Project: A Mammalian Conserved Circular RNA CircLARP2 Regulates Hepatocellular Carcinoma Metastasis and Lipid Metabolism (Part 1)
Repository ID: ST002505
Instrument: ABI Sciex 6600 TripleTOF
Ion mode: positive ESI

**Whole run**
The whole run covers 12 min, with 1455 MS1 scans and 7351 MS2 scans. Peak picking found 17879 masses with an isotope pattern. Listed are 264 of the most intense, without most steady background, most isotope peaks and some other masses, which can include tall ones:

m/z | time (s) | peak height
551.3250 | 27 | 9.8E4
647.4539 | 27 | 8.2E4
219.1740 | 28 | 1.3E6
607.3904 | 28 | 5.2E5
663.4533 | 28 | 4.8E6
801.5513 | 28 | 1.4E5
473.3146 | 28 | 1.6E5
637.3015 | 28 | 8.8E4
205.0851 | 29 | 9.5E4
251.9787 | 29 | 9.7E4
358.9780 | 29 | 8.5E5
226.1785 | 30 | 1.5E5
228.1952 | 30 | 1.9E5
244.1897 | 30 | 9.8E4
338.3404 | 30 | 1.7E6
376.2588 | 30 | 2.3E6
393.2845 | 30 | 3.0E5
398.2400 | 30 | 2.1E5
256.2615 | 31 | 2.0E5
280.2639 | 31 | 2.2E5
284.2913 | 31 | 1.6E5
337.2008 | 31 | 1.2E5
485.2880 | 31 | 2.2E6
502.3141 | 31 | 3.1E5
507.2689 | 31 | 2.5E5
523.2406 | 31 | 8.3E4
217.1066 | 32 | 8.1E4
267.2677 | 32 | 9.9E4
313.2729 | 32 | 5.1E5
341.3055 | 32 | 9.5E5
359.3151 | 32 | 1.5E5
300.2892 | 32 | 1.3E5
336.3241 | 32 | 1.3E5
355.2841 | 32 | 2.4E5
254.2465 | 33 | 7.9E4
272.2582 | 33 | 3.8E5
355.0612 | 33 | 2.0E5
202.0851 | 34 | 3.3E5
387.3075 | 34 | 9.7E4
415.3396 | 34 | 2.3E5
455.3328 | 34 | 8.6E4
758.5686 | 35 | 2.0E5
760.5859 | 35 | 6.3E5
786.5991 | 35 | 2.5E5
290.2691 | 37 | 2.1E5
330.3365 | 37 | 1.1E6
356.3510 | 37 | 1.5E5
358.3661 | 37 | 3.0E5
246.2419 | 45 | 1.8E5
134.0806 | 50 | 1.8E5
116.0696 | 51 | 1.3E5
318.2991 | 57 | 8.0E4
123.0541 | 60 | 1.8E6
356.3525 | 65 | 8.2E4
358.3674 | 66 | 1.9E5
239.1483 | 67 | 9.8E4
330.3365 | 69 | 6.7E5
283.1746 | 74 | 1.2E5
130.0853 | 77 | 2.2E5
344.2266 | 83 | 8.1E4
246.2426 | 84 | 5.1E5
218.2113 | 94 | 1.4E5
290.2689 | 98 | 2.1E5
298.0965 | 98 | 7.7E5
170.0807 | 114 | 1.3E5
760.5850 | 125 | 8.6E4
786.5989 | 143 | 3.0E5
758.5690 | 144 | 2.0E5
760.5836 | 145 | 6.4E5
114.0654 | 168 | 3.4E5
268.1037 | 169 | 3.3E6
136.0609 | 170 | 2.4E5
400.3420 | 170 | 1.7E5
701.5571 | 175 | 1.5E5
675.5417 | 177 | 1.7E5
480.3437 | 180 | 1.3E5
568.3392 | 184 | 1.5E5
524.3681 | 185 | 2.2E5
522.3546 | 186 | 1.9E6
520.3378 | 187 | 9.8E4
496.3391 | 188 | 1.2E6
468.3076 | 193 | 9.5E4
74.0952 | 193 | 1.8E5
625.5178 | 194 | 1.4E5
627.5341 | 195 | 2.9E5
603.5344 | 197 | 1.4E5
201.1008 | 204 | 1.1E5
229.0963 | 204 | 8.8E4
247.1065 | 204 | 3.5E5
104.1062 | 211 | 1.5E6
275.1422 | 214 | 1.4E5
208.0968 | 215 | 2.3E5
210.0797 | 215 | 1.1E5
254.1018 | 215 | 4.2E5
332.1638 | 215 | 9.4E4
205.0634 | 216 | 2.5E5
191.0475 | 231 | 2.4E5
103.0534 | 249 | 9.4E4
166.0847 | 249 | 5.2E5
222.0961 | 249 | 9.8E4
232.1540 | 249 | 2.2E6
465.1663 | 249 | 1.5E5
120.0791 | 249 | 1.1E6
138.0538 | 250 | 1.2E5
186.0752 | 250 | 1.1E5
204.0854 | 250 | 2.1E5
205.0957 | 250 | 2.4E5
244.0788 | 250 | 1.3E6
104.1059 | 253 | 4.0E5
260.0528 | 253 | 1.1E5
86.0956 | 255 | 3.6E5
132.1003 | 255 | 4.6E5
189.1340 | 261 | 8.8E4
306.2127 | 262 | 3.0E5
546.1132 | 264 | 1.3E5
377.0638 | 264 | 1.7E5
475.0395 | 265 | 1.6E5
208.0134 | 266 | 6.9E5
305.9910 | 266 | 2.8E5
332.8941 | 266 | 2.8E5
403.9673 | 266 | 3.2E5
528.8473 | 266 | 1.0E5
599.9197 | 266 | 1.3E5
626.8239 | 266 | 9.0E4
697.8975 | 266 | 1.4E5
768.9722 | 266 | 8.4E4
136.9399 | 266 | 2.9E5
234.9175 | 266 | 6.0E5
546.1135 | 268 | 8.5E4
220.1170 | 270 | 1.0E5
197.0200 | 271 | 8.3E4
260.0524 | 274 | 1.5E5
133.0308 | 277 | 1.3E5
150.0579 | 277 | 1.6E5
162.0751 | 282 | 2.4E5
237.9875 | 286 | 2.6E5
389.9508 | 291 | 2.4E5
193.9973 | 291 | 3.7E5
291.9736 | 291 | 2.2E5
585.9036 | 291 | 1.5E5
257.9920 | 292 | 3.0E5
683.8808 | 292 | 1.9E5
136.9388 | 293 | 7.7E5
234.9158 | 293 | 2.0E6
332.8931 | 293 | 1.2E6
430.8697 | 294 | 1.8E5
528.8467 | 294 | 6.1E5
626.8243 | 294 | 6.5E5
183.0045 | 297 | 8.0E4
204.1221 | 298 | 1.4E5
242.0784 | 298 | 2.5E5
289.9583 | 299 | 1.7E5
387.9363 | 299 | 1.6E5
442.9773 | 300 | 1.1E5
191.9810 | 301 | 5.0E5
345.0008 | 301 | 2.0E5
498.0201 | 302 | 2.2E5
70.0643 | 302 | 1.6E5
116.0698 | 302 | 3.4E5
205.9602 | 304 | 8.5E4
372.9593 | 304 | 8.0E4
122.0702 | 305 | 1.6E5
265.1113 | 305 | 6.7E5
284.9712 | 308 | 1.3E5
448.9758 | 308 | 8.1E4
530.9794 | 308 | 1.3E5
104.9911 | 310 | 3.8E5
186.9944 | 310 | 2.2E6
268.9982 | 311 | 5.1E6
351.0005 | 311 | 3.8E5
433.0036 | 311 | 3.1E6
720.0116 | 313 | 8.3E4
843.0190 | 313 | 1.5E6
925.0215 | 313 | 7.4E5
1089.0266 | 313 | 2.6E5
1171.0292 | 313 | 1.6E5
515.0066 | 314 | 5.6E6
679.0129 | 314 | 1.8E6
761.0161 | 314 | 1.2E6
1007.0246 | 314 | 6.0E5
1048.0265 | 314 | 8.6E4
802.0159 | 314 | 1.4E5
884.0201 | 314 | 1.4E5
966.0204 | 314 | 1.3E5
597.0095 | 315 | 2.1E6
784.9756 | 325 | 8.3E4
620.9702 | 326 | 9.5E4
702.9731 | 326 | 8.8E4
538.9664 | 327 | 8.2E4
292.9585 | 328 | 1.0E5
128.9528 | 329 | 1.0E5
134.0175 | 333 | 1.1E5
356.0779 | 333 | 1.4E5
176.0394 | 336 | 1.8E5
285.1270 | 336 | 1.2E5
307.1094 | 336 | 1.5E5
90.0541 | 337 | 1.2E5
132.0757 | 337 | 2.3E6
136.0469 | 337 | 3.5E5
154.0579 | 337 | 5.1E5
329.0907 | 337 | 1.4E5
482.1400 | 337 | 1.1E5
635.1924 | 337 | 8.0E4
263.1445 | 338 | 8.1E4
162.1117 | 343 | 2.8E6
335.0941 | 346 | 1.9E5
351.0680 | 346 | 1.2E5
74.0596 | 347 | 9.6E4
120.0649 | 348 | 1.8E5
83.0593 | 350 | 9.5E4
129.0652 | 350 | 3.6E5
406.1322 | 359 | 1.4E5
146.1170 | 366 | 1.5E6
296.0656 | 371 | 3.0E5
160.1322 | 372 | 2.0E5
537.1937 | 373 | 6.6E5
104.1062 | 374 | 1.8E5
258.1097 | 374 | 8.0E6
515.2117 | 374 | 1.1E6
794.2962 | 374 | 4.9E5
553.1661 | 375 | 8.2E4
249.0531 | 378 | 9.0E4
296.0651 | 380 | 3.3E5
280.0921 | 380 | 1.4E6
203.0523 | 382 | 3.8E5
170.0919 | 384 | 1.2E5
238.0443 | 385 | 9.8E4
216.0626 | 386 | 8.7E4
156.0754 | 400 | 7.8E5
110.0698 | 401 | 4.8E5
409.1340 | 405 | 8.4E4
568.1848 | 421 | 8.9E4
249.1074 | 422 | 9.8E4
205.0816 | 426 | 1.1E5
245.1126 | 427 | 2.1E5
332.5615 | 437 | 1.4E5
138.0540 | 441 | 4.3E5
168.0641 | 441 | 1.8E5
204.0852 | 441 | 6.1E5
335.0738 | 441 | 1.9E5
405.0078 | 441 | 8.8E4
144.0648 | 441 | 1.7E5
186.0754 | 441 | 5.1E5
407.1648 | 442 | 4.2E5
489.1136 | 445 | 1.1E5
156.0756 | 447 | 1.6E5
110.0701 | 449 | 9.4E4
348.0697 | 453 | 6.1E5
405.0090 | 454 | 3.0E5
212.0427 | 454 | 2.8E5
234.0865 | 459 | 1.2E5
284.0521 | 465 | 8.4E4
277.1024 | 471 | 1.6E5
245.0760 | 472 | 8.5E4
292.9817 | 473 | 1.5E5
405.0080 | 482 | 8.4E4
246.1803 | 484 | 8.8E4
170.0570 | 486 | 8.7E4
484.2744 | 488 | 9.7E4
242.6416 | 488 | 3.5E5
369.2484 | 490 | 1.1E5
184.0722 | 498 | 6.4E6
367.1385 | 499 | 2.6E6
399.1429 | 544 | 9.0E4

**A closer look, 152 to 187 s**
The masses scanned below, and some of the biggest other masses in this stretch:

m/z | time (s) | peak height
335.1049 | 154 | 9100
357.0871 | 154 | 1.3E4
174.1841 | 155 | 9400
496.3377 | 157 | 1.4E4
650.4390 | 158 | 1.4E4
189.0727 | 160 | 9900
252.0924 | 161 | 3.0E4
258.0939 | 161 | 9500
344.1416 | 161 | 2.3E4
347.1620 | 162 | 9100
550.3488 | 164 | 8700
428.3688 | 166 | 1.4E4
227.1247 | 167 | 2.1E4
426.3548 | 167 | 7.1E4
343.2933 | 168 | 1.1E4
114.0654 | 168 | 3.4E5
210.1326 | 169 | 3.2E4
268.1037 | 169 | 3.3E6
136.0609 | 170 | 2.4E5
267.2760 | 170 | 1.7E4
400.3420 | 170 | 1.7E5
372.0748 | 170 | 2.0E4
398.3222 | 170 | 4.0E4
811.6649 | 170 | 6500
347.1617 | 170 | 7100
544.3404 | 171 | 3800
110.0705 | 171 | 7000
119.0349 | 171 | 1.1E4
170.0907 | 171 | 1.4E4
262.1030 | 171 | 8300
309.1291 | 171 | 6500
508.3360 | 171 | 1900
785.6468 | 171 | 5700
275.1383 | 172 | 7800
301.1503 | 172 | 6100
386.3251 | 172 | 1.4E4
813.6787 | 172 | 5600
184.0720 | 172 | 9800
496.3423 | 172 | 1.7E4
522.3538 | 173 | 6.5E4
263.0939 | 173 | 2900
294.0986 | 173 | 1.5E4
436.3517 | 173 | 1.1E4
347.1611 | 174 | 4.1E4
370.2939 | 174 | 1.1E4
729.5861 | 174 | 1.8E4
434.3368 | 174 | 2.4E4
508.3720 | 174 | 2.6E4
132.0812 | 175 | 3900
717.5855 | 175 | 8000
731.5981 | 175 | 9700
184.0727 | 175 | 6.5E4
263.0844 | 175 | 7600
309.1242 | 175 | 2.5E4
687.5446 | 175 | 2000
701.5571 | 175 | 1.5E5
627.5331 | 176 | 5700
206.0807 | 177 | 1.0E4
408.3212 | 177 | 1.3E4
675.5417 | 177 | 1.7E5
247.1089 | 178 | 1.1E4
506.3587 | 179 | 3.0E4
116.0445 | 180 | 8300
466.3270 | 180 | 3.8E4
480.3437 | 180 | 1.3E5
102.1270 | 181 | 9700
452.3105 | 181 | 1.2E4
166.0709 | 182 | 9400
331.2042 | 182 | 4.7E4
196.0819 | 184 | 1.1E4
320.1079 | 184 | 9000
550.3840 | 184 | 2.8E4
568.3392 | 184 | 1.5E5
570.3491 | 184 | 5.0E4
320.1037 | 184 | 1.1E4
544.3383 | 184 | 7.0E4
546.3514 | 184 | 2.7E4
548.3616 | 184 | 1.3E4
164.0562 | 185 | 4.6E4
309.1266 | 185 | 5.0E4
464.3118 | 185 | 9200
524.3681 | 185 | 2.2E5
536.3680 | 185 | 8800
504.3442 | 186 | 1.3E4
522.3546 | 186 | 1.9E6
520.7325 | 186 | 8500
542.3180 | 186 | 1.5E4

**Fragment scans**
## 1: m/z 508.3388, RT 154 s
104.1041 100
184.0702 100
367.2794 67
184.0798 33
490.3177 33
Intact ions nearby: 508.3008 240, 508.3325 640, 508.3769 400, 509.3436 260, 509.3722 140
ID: Ion formula C25H51NO7P+; adduct and structure open.

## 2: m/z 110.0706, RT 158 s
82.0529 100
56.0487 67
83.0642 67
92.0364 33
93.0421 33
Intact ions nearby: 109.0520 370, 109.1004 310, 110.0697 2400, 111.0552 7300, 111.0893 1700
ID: Ion C5H8N3+, likely [M+H]+ of C5H7N3; structure open.
Candidates for C5H7N3 [M+H]+, with the chance of each:
3,4-diaminopyridine, N=c1cc[nH]cc1N 0.34
4-ethylidene-1H-1,3,5-triazine, CC=C1N=CNC=N1 0.03
none of these 0.63
Annotated peaks:
56.0487: C3H6N+

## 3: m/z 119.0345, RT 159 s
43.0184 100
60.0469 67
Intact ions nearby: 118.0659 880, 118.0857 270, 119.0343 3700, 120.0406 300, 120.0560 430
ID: Best ion formula, uncertain: C5H3N4+. This ion alone may not settle the call. Much of the strong signal is not assigned to this ion.

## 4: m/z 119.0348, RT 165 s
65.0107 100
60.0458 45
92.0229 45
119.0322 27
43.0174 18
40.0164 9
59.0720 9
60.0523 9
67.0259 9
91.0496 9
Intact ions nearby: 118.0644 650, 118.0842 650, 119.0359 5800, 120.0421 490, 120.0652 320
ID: Best ion formula, uncertain: C5H3N4+. Much of the strong signal is not assigned to this ion.

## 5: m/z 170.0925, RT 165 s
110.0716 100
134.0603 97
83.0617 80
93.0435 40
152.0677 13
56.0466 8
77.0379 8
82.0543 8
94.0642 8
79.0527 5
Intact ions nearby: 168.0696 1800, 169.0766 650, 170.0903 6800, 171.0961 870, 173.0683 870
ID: Precursor loses C2H4O2 to 110.0716. Small ions: 83.0617 C4H7N2+.

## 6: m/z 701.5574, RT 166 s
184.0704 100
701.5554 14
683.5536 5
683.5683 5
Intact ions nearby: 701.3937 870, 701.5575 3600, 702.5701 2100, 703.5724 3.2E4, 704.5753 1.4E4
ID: Ion formula C39H78N2O6P+; adduct and structure open. This scan alone may not settle the call.

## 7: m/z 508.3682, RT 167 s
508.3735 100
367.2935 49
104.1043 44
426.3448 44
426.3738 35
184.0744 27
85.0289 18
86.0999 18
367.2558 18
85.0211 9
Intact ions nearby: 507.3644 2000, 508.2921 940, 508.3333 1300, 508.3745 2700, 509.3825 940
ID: Small ions: 85.0289 C4H5O2+.

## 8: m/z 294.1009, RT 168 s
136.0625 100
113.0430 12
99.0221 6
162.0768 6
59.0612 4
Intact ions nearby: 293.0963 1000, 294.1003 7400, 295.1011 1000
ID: No annotation.

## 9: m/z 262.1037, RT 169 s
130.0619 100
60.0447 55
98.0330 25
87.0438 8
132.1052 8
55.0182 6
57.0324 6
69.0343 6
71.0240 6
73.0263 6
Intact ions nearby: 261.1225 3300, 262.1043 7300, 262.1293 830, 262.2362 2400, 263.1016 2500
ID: Ion C9H16N3O6+, likely [M+H]+ of C9H15N3O6; structure open.
Annotated peaks:
55.0182: C3H3O+
57.0324: C3H5O+
60.0447: C2H6NO+
69.0343: C4H5O+
71.0240: C2H3N2O+
87.0438: C4H7O2+

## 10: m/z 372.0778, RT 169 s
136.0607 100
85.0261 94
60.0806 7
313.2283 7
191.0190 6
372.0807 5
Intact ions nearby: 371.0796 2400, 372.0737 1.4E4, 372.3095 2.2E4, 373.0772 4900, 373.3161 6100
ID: Small ions: 60.0806 C3H10N+.

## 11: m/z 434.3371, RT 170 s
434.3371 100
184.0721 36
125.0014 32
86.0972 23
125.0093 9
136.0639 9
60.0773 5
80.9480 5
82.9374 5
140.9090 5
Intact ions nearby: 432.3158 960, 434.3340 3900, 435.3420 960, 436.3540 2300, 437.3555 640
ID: Ion C23H49NO4P+, likely [M+H]+ of C23H48NO4P; structure open.
Annotated peaks:
86.0972: C5H12N+
184.0721: C5H15NO4P+
434.3371: C23H49NO4P+ precursor

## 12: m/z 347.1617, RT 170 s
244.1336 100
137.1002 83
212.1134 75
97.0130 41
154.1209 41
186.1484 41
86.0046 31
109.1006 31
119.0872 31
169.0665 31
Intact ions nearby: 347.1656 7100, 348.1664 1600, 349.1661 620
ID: Unknown.

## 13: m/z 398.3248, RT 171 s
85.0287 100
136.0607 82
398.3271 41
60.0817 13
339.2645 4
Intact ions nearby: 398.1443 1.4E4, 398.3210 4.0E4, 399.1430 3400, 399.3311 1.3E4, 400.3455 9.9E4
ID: Ion formula C23H44NO4+; adduct and structure open. Class: Fatty Acyls.
Annotated peaks:
60.0817: C3H10N+
85.0287: C4H5O2+
136.0607: C4H10NO4+
398.3271: C23H44NO4+ precursor

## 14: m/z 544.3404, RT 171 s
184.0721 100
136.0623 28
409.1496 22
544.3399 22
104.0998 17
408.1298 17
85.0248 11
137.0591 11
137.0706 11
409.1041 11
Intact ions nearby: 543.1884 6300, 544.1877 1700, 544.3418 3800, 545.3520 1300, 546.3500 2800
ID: Ion formula C28H51NO7P+; adduct and structure open.

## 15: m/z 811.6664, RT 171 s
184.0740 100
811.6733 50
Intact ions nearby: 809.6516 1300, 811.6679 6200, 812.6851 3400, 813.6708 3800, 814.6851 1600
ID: sphingomyelin; SM 42:3;O2; C47H91N2O6P; [M+H]+.

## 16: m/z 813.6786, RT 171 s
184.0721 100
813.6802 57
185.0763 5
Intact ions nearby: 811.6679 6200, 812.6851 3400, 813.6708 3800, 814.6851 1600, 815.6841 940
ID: [M+H]+ of SM 42:2;O2, C47H93N2O6P (rule-based lipid annotation). Sum composition; the individual chains are not resolved.
Annotated peaks:
184.0721: C5H15NO4P+
813.6802: C47H94N2O6P+ precursor

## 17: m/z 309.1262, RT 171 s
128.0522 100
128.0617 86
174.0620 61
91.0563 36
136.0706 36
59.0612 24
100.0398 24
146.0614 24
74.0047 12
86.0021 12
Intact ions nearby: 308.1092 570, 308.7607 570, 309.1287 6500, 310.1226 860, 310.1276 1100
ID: [M+H]+ of C15H20N2O3S; best candidate, uncertain: benzylpenilloic acid, CC1(C)SC(CNC(=O)Cc2ccccc2)NC1C(=O)O.
Candidates for C15H20N2O3S [M+H]+, with the chance of each:
benzylpenilloic acid, CC1(C)SC(CNC(=O)Cc2ccccc2)NC1C(=O)O 0.59
none of these 0.41
Annotated peaks:
59.0612: C2H7N2+
74.0047: C2H4NS+
91.0563: C4H11S+
100.0398: C4H6NO2+
128.0522: C6H10NS+

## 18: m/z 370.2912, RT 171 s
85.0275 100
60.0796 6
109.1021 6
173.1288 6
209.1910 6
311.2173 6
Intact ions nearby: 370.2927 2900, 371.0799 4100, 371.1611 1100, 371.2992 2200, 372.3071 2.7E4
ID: Best ion formula, uncertain: C21H40NO4+.
Annotated peaks:
60.0796: C3H10N+
85.0275: C4H5O2+
109.1021: C8H13+
209.1910: C14H25O+

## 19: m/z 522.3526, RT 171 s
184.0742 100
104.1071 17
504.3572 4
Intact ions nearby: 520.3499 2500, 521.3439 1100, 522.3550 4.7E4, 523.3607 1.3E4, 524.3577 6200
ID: Fragments are those of a lysophosphatidylcholine. Mass fits LPC 18:1, C26H52NO7P, as [M+H]+.
Annotated peaks:
104.1071: C5H14NO+

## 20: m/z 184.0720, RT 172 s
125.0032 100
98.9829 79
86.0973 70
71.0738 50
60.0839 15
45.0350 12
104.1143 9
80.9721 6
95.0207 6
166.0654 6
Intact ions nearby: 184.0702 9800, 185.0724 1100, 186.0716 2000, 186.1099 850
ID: [M+H]+ of Phosphocholine (C5H14NO4P); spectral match. C[N+](C)(C)CCOP(=O)([O-])O.
Annotated peaks:
80.9721: H2O3P+
86.0973: C5H12N+
98.9829: H4O4P+

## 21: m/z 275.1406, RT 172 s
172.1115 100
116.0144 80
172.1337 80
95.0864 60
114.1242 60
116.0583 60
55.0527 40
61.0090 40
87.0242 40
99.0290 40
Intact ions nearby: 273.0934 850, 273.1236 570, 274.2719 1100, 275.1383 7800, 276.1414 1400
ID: Small ions: 95.0864 C7H11+, 55.0527 C4H7+.

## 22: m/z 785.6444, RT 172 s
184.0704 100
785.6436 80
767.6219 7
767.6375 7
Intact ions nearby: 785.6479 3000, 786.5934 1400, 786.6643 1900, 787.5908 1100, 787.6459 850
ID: Ion formula C45H90N2O6P+; adduct and structure open. This scan alone may not settle the call.

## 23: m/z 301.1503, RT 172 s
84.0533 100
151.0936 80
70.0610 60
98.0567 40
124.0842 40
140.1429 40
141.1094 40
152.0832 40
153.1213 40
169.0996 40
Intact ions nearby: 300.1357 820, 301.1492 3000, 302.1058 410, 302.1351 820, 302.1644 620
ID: Small ions: 140.1429 C9H18N+.

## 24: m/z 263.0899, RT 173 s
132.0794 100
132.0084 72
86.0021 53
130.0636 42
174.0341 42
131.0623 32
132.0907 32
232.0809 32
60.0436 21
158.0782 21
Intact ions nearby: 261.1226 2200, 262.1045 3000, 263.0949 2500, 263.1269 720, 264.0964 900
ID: Small ions: 60.0436 C2H6NO+.

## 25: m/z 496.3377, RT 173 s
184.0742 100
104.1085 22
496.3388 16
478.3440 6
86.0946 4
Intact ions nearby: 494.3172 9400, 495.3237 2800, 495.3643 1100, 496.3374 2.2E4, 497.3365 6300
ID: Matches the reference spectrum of LPC 16:0: C24H51NO7P, ion [M]+.

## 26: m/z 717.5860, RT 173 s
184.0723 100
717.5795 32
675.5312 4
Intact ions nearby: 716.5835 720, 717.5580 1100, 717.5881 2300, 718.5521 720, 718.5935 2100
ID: [M+H]+ of SM 35:1;O2, C40H81N2O6P (rule-based lipid annotation).
Annotated peaks:
184.0723: C5H15NO4P+

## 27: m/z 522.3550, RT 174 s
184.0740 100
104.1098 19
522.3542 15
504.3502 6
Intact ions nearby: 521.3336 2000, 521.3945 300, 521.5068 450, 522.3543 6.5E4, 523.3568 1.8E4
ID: Ion formula C26H53NO7P+; adduct and structure open. Class: Glycerophospholipids.

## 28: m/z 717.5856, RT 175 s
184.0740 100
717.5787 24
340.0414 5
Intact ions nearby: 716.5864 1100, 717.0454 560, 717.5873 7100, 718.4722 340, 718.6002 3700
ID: SM 35:1;O2, C40H81N2O6P, [M+H]+; sphingomyelin by its class-specific fragments.

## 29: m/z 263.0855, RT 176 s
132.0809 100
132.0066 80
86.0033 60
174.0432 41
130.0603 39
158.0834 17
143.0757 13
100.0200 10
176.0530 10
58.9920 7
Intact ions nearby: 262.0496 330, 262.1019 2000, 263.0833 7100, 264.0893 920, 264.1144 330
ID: Tentative formulas, best first: C13H15N2O2S+, score 0.21. Small ions: 132.0809 C9H10N+.

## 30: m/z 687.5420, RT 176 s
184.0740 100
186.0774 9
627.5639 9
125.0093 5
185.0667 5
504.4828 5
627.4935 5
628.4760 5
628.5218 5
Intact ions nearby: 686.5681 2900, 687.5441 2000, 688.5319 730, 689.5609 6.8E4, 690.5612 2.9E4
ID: Likely the lipid SM 33:2;O2 (C38H75N2O6P, [M+H]+).
Annotated peaks:
185.0667: C4H14N2O4P+

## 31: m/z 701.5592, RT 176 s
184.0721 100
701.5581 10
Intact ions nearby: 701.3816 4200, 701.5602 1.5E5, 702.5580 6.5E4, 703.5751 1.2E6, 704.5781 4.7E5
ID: Lipid SM 34:2;O2 (C39H77N2O6P, [M+H]+); chains and positions are not fixed.
Annotated peaks:
184.0721: C5H15NO4P+
701.5581: C39H78N2O6P+ precursor

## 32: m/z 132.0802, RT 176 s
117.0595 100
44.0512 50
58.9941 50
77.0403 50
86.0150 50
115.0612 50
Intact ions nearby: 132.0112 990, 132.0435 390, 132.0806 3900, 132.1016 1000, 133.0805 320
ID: Ion formula C9H10N+; adduct and structure open. May be an in-source fragment. Much of the strong signal is not assigned to this ion.

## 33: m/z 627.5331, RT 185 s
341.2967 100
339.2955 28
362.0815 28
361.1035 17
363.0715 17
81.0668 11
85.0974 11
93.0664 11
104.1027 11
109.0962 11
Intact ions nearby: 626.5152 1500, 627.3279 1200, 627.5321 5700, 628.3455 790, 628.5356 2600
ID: Unassigned.

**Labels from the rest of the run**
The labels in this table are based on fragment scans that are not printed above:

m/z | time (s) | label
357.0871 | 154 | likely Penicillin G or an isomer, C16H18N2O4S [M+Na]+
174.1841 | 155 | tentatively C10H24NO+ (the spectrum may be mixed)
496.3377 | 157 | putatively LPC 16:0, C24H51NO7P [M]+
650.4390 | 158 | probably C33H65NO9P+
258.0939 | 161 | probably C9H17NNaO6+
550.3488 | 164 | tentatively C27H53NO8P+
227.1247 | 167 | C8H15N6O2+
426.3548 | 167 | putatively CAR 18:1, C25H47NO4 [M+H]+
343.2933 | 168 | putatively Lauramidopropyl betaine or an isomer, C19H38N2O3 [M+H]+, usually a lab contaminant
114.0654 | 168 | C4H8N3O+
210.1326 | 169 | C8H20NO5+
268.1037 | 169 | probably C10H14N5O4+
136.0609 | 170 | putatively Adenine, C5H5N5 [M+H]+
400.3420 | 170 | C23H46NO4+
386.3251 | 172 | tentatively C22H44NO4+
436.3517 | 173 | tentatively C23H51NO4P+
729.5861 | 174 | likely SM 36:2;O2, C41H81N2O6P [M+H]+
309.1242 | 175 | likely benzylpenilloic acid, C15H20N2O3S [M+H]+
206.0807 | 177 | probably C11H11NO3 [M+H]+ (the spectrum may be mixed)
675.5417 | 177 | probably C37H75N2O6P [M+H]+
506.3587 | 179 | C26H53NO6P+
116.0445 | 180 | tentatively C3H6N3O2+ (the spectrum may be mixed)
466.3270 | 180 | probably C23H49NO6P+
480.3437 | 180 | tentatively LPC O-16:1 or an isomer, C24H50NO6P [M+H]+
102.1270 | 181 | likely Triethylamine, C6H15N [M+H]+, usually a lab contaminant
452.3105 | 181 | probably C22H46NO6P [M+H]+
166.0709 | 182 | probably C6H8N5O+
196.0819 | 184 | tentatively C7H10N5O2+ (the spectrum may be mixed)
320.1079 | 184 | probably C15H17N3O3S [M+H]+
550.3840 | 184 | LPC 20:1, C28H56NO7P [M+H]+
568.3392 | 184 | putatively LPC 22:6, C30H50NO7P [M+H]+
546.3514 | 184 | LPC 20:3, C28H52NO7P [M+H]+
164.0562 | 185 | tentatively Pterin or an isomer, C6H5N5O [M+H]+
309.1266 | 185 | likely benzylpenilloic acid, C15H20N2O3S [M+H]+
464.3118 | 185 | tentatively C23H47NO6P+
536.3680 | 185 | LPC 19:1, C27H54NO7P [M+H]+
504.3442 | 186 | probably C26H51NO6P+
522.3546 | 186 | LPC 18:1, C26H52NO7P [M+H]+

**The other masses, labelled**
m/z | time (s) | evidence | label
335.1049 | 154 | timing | probably [M+H]+ of the molecule that gives 357.0871 (likely Penicillin G or an isomer)
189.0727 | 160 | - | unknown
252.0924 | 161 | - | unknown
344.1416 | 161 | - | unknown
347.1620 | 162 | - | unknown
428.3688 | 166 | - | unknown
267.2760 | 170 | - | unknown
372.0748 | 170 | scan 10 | unknown
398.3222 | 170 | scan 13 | C23H44NO4+
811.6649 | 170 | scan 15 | SM 42:3;O2, C47H91N2O6P [M+H]+
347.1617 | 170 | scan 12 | unknown
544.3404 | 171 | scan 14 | probably C28H51NO7P+
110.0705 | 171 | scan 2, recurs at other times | probably C5H7N3 [M+H]+ (perhaps background, or a peak's tail)
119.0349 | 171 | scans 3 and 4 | tentatively C5H3N4+ (the spectrum may be mixed)
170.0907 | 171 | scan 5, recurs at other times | unknown (perhaps background, or a peak's tail)
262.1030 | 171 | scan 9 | probably C9H15N3O6 [M+H]+
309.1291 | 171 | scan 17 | tentatively benzylpenilloic acid, C15H20N2O3S [M+H]+
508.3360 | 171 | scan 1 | probably C25H51NO7P+
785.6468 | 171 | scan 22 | probably C45H90N2O6P+
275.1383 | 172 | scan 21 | unknown
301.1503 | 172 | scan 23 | unknown
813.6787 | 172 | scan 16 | SM 42:2;O2, C47H93N2O6P [M+H]+
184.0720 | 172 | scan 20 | putatively Phosphocholine, C5H14NO4P [M+H]+
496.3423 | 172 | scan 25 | putatively LPC 16:0, C24H51NO7P [M]+
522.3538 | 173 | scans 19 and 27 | LPC 18:1, C26H52NO7P [M+H]+
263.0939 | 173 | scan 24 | unknown
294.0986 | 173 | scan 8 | unknown
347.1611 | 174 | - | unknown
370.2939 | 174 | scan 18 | tentatively C21H40NO4+
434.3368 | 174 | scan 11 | probably C23H48NO4P [M+H]+
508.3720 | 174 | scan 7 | unknown
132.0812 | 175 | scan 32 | probably C9H10N+ (the spectrum may be mixed)
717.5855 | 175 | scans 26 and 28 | SM 35:1;O2, C40H81N2O6P [M+H]+
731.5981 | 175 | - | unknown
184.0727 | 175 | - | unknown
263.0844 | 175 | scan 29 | unknown
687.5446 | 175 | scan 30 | likely SM 33:2;O2, C38H75N2O6P [M+H]+
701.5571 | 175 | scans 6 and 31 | SM 34:2;O2, C39H77N2O6P [M+H]+
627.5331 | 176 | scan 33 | unknown
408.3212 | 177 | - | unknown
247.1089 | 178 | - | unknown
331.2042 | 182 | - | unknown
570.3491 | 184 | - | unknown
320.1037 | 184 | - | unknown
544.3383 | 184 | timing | probably [M+Na]+ of the molecule that gives 522.3546 (LPC 18:1)
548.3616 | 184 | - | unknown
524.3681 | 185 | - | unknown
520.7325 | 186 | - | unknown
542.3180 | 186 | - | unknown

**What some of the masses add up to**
- At 154 s, 2 masses probably come from one molecule, likely Penicillin G or an isomer (C16H18N2O4S): 357.0871 [M+Na]+ and 335.1049 [M+H]+.
- At 186 s, 2 masses probably come from one molecule, LPC 18:1 (C26H52NO7P): 522.3546 [M+H]+ and 544.3383 [M+Na]+.